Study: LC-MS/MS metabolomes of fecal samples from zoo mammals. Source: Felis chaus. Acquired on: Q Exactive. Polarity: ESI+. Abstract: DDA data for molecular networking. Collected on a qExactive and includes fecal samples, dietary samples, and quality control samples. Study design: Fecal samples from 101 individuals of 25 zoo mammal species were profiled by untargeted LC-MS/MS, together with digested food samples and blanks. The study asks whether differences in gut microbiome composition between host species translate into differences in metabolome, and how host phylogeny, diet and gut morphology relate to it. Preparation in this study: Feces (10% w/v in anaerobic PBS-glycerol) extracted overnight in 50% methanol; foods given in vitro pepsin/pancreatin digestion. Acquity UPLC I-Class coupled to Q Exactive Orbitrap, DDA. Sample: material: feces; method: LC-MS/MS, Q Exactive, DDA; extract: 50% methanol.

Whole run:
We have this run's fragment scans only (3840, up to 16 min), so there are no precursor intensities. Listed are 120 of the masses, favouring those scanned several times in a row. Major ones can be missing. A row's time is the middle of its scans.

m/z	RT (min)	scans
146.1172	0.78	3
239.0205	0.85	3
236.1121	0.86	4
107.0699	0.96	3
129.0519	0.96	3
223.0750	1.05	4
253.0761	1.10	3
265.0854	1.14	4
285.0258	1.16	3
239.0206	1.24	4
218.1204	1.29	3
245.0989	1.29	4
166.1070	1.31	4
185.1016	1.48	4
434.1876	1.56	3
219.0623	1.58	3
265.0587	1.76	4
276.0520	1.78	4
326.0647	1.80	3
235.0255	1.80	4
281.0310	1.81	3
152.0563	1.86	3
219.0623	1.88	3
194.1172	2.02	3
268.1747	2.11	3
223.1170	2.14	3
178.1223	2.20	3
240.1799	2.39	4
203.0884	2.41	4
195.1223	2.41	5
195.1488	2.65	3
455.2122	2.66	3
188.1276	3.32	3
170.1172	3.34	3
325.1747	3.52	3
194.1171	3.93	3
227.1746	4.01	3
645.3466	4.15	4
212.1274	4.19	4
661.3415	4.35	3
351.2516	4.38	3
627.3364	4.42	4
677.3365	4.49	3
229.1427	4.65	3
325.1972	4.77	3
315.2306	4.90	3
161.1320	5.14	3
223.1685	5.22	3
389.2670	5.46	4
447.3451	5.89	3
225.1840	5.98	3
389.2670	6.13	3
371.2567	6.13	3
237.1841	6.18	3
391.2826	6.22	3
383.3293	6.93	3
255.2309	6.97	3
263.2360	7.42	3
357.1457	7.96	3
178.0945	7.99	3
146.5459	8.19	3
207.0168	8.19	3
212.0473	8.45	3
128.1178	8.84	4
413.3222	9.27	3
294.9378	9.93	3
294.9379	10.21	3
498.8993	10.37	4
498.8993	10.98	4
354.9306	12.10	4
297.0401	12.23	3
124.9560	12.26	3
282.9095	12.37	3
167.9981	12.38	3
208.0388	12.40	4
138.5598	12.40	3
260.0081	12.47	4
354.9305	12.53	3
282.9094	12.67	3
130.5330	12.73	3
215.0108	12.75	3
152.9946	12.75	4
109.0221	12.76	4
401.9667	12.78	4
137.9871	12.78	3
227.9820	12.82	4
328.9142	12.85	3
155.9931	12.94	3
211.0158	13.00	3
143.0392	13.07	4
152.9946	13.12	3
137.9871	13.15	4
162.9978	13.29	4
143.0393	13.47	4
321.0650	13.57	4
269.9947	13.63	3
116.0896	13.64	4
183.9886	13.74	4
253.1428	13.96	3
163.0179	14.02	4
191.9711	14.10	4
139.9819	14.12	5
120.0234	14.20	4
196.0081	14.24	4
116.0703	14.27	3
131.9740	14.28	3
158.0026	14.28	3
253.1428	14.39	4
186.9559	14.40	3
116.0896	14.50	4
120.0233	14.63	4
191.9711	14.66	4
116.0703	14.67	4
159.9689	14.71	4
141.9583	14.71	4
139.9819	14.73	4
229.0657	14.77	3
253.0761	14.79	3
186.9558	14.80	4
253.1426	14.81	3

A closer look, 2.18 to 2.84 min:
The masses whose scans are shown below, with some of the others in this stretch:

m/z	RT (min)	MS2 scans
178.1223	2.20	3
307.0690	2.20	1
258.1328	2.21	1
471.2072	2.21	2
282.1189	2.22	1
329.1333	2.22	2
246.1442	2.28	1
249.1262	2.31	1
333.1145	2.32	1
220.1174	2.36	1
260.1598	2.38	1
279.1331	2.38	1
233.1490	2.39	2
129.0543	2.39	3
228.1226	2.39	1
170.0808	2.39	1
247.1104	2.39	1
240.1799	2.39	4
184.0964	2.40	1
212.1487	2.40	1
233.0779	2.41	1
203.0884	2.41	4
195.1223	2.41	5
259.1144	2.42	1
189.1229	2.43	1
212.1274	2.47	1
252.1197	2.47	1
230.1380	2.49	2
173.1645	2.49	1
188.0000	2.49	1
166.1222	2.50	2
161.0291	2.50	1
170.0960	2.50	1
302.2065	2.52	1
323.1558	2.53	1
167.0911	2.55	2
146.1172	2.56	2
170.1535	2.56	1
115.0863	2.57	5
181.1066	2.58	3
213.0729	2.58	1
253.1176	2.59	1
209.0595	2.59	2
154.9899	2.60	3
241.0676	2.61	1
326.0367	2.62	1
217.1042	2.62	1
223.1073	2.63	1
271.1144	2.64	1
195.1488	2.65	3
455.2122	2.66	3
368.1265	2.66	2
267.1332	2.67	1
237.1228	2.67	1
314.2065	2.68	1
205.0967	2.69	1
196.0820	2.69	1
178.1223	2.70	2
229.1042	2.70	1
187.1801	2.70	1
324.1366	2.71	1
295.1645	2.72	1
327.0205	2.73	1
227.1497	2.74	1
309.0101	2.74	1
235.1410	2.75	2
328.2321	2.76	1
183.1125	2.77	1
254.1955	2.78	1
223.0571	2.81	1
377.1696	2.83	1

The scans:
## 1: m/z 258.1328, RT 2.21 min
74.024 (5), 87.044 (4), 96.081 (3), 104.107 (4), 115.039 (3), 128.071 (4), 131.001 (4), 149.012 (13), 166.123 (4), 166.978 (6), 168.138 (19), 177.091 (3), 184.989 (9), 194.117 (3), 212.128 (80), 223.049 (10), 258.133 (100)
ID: Ion C12H20NO5+, likely [M+H]+ of C12H19NO5; structure open. Estimated probability 0.83. Likely class: Carboxylic acids and derivatives.
Peaks:
  258.133 C12H20NO5+ precursor
  212.128 C11H18NO3+ loss of CH2O2
  194.117 C11H16NO2+ loss of CH2O2 + H2O
  168.138 C10H18NO+ loss of C2H2O4
  166.123 C10H16NO+ loss of C2H4O4
  128.071 C6H10NO2+
  104.107 C5H14NO+
  96.081 C6H10N+
  87.044 C4H7O2+
  74.024 C2H4NO2+

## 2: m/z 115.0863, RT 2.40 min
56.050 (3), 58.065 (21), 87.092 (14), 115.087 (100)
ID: Tentatively 1,3-Dimethyl-2-imidazolidinone, CN1CCN(C)C1=O (C5H10N2O, [M+H]+). Estimated probability 0.68.
Peaks:
  115.087 C5H11N2O+ precursor
  87.092 C4H11N2+ loss of CO
  58.065 C3H8N+ loss of C2H3NO
  56.050 C3H6N+ loss of C2H5NO
Chance of each structure for C5H10N2O [M+H]+:
  1,3-Dimethyl-2-imidazolidinone, CN1CCN(C)C1=O: 0.68
  1-methylpiperazin-2-one, CN1CCNCC1=O: 0.07
  none of these: 0.25

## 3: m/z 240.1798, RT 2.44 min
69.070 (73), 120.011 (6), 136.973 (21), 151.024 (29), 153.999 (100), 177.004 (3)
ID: Tentative composition C10H26NO5+. This scan alone may not settle the call. Much of the strong signal is not assigned to this ion.

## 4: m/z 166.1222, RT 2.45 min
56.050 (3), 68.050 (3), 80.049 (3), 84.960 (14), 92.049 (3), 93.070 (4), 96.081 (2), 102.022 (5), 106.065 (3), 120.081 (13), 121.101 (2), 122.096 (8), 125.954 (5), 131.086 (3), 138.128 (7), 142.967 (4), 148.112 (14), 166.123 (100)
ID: Tentative composition C10H16NO+. Estimated probability 0.86.
Peaks:
  166.123 C10H16NO+ precursor
  148.112 C10H14N+ loss of H2O
  138.128 C9H16N+ loss of CO
  131.086 C10H11+ loss of H2O + NH3
  122.096 C8H12N+ loss of C2H4O
  121.101 C9H13+ loss of CH3NO
  120.081 C8H10N+ loss of C2H6O
  106.065 C7H8N+ loss of C3H8O
  96.081 C6H10N+ loss of C4H6O
  93.070 C7H9+ loss of C3H7NO
  92.049 C6H6N+ loss of C4H10O
  80.049 C5H6N+ loss of C5H10O
  68.050 C4H6N+ loss of C6H10O
  56.050 C3H6N+

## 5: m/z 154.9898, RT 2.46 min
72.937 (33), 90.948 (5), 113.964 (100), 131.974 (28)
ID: Likely inorganic or metal-containing ion. Estimated probability 0.80.

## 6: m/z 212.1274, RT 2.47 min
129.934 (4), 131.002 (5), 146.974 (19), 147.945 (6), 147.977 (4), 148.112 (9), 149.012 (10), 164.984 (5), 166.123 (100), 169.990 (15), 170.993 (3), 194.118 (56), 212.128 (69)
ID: The ion is C11H18NO3+. Estimated probability 0.99. Likely class: Carboxylic acids and derivatives.
Peaks:
  212.128 C11H18NO3+ precursor
  194.118 C11H16NO2+ loss of H2O
  166.123 C10H16NO+ loss of CH2O2
  148.112 C10H14N+ loss of CH2O2 + H2O

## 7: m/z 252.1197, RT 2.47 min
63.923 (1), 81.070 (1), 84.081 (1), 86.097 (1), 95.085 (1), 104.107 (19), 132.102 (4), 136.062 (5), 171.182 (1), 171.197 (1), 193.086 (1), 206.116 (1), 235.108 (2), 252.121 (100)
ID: Ion C11H19NNaO4+, likely [M+Na]+ of C11H19NO4; structure open. Estimated probability 0.91. Likely class: Carboxylic acids and derivatives. Another ion of the same compound would help confirm this.
Peaks:
  252.121 C11H19NNaO4+ precursor
  206.116 C10H17NNaO2+ loss of CH2O2
  193.086 C11H13O3+
  132.102 C6H14NO2+
  104.107 C5H14NO+
  86.097 C5H12N+
  84.081 C5H10N+
  81.070 C6H9+

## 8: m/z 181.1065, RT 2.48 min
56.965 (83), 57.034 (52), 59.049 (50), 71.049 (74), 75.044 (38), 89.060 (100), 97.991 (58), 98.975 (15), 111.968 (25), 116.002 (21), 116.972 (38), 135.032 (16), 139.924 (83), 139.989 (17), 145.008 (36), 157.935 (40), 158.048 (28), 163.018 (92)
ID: Ion C7H17O5+, likely [M+H]+ of C7H16O5; structure open. Much of the strong signal is not assigned to this ion.

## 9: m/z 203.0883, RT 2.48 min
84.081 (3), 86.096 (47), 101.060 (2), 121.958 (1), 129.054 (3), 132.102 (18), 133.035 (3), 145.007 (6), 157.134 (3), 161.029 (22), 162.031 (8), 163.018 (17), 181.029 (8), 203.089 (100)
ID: By mass alone: 129.054 C6H9O3+. Formula: undetermined. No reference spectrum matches.

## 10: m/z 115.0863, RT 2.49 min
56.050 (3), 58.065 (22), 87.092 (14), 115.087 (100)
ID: Tentatively 1,3-Dimethyl-2-imidazolidinone, CN1CCN(C)C1=O (C5H10N2O, [M+H]+). Estimated probability 0.68.
Peaks:
  115.087 C5H11N2O+ precursor
  87.092 C4H11N2+ loss of CO
  58.065 C3H8N+ loss of C2H3NO
  56.050 C3H6N+ loss of C2H5NO
Chance of each structure for C5H10N2O [M+H]+:
  1,3-Dimethyl-2-imidazolidinone, CN1CCN(C)C1=O: 0.68
  1-methylpiperazin-2-one, CN1CCNCC1=O: 0.07
  none of these: 0.25

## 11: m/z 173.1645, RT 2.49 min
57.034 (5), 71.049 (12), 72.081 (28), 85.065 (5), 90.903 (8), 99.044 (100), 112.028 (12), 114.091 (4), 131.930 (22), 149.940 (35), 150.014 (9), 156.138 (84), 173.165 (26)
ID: Ion C9H21N2O+, likely [M+H]+ of C9H20N2O; structure open. Much of the strong signal is not assigned to this ion.

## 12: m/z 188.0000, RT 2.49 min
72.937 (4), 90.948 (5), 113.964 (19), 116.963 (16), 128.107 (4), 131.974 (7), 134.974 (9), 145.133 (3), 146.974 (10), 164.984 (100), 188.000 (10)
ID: Likely inorganic or metal-containing ion. Estimated probability 0.80.

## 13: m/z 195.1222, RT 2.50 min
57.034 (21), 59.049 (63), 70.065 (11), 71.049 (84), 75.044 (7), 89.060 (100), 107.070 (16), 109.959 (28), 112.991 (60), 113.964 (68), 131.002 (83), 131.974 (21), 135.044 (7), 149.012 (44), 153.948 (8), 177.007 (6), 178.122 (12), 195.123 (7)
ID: By mass alone: 107.070 C4H11O3+, 89.060 C4H9O2+, 75.044 C3H7O2+, 70.065 C4H8N+, 59.049 C3H7O+. Commonly read as 89.060 (polyethylene glycol unit), though other structures fit. Formula: undetermined. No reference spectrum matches.

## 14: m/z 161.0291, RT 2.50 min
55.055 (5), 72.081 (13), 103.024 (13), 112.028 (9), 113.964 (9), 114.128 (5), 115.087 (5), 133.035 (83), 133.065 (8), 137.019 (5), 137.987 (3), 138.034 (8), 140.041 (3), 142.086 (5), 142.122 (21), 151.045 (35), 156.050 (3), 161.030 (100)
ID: Mass differences fit CO to 133.035. Formula: undetermined. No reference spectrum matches.

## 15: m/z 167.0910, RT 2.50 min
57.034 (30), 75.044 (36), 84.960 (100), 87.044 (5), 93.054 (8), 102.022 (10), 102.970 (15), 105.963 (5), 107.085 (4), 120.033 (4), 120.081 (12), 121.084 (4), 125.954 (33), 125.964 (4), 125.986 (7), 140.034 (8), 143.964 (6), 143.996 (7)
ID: By mass alone: 93.054 C3H9O3+, 75.044 C3H7O2+. Formula: undetermined. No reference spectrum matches.

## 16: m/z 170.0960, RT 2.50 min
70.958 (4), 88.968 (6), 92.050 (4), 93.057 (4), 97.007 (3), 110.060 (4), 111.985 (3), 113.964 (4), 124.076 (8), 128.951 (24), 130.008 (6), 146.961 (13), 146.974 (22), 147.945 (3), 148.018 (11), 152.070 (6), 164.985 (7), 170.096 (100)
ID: Tentative composition C12H12N+.

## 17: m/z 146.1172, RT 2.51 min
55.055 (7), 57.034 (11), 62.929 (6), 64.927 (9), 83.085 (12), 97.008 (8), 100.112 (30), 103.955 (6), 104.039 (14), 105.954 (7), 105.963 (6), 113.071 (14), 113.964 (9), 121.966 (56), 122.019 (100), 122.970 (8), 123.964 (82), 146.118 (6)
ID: Tentative composition C7H16NO2+. Much of the strong signal is not assigned to this ion.

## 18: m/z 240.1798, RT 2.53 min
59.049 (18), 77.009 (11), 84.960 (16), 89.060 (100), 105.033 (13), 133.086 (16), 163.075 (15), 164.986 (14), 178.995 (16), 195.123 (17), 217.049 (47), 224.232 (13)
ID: The ion is C10H26NO5+. This scan alone may not settle the call.

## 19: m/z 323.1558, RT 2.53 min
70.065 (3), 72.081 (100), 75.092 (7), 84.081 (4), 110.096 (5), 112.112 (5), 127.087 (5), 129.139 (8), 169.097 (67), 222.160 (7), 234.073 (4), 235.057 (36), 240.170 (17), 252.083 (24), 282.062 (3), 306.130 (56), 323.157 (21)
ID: Tentative composition C12H27N4O2S2+. Estimated probability 0.53.
Peaks:
  323.157 C12H27N4O2S2+ precursor
  306.130 C12H24N3O2S2+ loss of NH3
  252.083 C8H18N3O2S2+ loss of C4H9N
  240.170 C12H22N3O2+
  235.057 C8H15N2O2S2+ loss of C4H12N2
  234.073 C8H16N3OS2+ loss of C4H11NO
  222.160 C12H20N3O+
  169.097 C8H13N2O2+
  129.139 C7H17N2+
  127.087 C6H11N2O+
  112.112 C7H14N+
  110.096 C7H12N+
  84.081 C5H10N+
  75.092 C3H11N2+
  72.081 C4H10N+

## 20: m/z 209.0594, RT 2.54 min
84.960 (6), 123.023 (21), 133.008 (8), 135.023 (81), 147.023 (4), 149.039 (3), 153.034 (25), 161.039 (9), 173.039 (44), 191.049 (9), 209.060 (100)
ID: Mass differences fit H2O to 191.049, 2 H2O to 173.039. Candidate ion formulas, none certain: C14H9O2+ 0.87. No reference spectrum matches.

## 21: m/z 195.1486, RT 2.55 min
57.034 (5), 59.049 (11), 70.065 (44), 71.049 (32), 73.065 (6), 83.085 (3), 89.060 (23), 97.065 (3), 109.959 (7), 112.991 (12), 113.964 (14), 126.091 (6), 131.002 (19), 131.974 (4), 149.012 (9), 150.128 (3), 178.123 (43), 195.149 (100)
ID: Tentative composition C11H19N2O+. The call may need more than this one scan. Estimated probability 0.83.
Peaks:
  195.149 C11H19N2O+ precursor
  178.123 C11H16NO+ loss of NH3
  150.128 C10H16N+ loss of CH3NO
  126.091 C7H12NO+ loss of C4H7N
  97.065 C6H9O+ loss of C5H10N2
  83.085 C6H11+
  73.065 C4H9O+
  71.049 C4H7O+
  70.065 C4H8N+
  59.049 C3H7O+
  57.034 C3H5O+

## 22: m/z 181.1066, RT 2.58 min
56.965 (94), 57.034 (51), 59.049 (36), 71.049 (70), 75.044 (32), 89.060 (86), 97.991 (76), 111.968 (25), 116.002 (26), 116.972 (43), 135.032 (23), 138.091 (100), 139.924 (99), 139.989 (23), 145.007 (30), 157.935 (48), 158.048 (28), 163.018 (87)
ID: Ion C7H17O5+, likely [M+H]+ of C7H16O5; structure open. Much of the strong signal is not assigned to this ion.

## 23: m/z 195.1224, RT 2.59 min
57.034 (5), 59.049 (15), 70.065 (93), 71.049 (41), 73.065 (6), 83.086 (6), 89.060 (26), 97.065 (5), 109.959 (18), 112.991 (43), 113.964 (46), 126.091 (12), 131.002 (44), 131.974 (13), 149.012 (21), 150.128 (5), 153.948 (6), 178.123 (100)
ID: By mass alone: 126.091 C7H12NO+, 89.060 C4H9O2+, 73.065 C4H9O+, 70.065 C4H8N+, 59.049 C3H7O+. Commonly read as 89.060 (polyethylene glycol unit), 70.065 (proline immonium), though other structures fit. Formula: undetermined. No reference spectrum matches.

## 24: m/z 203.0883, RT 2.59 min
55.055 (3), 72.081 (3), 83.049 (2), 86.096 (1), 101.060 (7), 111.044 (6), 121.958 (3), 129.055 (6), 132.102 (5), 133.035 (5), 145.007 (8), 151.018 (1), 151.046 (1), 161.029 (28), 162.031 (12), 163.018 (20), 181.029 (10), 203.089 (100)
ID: Tentative composition C7H16NaO5+. Another ion of the same compound would help confirm this.

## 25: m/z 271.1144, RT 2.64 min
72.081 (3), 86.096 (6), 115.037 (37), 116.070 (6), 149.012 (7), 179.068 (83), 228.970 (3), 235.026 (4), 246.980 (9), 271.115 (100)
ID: Ion C11H20NaO6+, likely [M+Na]+ of C11H20O6; structure open. Estimated probability 0.96.
Peaks:
  271.115 C11H20NaO6+ precursor
  179.068 C8H12NaO3+ loss of C3H8O3
  115.037 C3H8NaO3+

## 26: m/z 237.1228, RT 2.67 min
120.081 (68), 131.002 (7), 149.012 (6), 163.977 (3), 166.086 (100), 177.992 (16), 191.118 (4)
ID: Ion C12H17N2O3+, likely [M+H]+ of C12H16N2O3; structure open. Estimated probability 0.97. Likely class: Carboxylic acids and derivatives.
Peaks:
  191.118 C11H15N2O+ loss of CH2O2
  166.086 C9H12NO2+ loss of C3H5NO
  120.081 C8H10N+
Chance of each structure for C12H16N2O3 [M+H]+:
  Ala-phe, CC(N)C(=O)NC(Cc1ccccc1)C(=O)O: 0.30
  none of these: 0.70

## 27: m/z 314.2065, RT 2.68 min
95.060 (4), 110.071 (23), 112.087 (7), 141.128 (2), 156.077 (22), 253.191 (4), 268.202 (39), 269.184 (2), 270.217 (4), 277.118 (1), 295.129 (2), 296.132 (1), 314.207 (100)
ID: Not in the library, but it fragments like a known compound (CCCCCCCC(C)NC(Cc1cnc[nH]1)C(=O)O) offset by +31.9898 = +O2. (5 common, 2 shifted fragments) That gives C15H27N3O4 ([M+H]+). Likely change: two more oxygens.
Peaks:
  314.207 C15H28N3O4+ precursor
  270.217 C14H28N3O2+ loss of CO2
  268.202 C14H26N3O2+ loss of CH2O2
  156.077 C6H10N3O2+
  112.087 C5H10N3+
  110.071 C5H8N3+
  95.060 C5H7N2+

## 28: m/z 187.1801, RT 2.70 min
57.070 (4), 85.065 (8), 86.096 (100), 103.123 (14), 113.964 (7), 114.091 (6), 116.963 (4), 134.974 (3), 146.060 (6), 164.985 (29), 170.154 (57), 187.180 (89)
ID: Ion C10H23N2O+, likely [M+H]+ of C10H22N2O; structure open. Estimated probability 0.99. Likely class: Carboximidic acids and derivatives.
Peaks:
  187.180 C10H23N2O+ precursor
  170.154 C10H20NO+ loss of NH3
  114.091 C6H12NO+ loss of C4H11N
  103.123 C5H15N2+ loss of C5H8O
  86.096 C5H12N+
  85.065 C5H9O+
  57.070 C4H9+

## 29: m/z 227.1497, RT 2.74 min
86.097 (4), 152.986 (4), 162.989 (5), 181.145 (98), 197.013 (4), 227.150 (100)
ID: Tentative composition C10H19N4O2+. Estimated probability 0.55.
Peaks:
  227.150 C10H19N4O2+ precursor
  181.145 C9H17N4+ loss of CH2O2
  86.097 C5H12N+

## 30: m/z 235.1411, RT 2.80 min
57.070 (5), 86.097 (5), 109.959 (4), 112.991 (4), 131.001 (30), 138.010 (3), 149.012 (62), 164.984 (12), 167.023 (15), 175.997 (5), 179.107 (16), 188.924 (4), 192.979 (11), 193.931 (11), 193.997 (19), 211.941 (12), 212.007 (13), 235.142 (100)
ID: By mass alone: 86.097 C5H12N+, 57.070 C4H9+. Formula: undetermined. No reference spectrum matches.

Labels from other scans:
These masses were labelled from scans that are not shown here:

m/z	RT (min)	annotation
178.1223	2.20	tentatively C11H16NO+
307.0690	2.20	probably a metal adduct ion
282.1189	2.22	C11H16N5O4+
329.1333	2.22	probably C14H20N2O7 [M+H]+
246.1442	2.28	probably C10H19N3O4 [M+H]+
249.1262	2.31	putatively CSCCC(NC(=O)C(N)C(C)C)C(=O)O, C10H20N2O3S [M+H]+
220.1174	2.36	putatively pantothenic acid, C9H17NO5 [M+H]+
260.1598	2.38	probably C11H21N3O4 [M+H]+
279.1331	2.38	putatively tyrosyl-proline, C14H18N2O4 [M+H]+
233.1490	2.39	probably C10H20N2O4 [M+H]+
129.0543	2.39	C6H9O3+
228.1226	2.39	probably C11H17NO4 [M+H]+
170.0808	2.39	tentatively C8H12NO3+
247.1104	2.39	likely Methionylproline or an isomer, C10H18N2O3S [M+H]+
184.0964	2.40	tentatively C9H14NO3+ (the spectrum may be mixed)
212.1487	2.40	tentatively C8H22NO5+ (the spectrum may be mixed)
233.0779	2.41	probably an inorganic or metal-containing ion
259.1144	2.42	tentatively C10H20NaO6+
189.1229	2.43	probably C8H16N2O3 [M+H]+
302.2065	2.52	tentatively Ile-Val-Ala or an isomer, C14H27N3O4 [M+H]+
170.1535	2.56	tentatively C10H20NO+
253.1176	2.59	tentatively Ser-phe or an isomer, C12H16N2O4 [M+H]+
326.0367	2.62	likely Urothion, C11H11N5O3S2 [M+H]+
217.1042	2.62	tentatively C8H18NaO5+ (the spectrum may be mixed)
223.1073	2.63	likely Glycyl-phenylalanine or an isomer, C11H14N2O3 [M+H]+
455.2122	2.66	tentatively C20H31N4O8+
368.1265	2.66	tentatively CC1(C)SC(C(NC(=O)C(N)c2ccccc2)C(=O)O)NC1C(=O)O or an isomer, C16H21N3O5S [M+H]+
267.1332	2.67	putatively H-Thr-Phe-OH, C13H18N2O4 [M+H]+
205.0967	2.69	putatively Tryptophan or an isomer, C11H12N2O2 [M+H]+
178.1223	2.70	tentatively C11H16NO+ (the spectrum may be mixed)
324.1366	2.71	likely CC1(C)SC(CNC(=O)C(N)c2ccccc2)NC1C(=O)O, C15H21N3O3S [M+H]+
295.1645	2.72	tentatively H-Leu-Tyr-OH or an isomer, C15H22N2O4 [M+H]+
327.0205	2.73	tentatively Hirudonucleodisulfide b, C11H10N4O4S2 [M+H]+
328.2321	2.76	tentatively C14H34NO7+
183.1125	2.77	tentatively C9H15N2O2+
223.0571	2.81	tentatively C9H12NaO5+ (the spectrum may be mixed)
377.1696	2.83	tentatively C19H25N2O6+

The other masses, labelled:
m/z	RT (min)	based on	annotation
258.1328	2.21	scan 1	probably C12H19NO5 [M+H]+
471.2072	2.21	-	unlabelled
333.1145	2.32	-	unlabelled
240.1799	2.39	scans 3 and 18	tentatively C10H26NO5+ (the spectrum may be mixed)
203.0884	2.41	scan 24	tentatively C7H16NaO5+
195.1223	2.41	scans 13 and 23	unlabelled
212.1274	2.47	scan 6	C11H18NO3+
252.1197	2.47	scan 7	probably C11H19NO4 [M+Na]+
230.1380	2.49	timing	probably [M+H]+ of the molecule that gives 252.1197 (C11H19NO4)
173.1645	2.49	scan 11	probably C9H20N2O [M+H]+ (the spectrum may be mixed)
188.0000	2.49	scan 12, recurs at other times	probably an inorganic or metal-containing ion (perhaps background, or a peak's tail)
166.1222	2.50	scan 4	tentatively C10H16NO+
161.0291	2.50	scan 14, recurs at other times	unlabelled (perhaps background, or a peak's tail)
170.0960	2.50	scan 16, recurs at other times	tentatively C12H12N+ (perhaps background, or a peak's tail)
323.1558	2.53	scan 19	tentatively C12H27N4O2S2+
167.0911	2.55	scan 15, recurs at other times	unlabelled (perhaps background, or a peak's tail)
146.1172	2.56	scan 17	tentatively C7H16NO2+ (the spectrum may be mixed)
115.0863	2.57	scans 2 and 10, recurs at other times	tentatively 1,3-Dimethyl-2-imidazolidinone, C5H10N2O [M+H]+ (perhaps background, or a peak's tail)
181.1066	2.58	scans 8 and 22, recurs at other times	probably C7H16O5 [M+H]+ (the spectrum may be mixed) (perhaps background, or a peak's tail)
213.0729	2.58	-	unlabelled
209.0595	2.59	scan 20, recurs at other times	unlabelled (perhaps background, or a peak's tail)
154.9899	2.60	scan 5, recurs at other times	probably an inorganic or metal-containing ion (perhaps background, or a peak's tail)
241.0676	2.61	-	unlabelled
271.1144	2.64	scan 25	probably C11H20O6 [M+Na]+
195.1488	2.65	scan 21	tentatively C11H19N2O+
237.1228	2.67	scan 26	probably C12H16N2O3 [M+H]+
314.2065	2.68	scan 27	probably C15H27N3O4 [M+H]+
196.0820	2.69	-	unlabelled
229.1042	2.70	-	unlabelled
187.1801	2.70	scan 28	probably C10H22N2O [M+H]+
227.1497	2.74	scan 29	tentatively C10H19N4O2+
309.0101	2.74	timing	probably [M+H-H2O]+ of the molecule that gives 327.0205 (tentatively Hirudonucleodisulfide b)
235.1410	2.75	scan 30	unlabelled
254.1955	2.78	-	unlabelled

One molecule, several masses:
- At 2.47 min, 2 masses probably come from one molecule, C11H19NO4: 252.1197 [M+Na]+ and 230.1380 [M+H]+.
- At 2.73 min, 2 masses probably come from one molecule, tentatively Hirudonucleodisulfide b (C11H10N4O4S2): 327.0205 [M+H]+ and 309.0101 [M+H-H2O]+.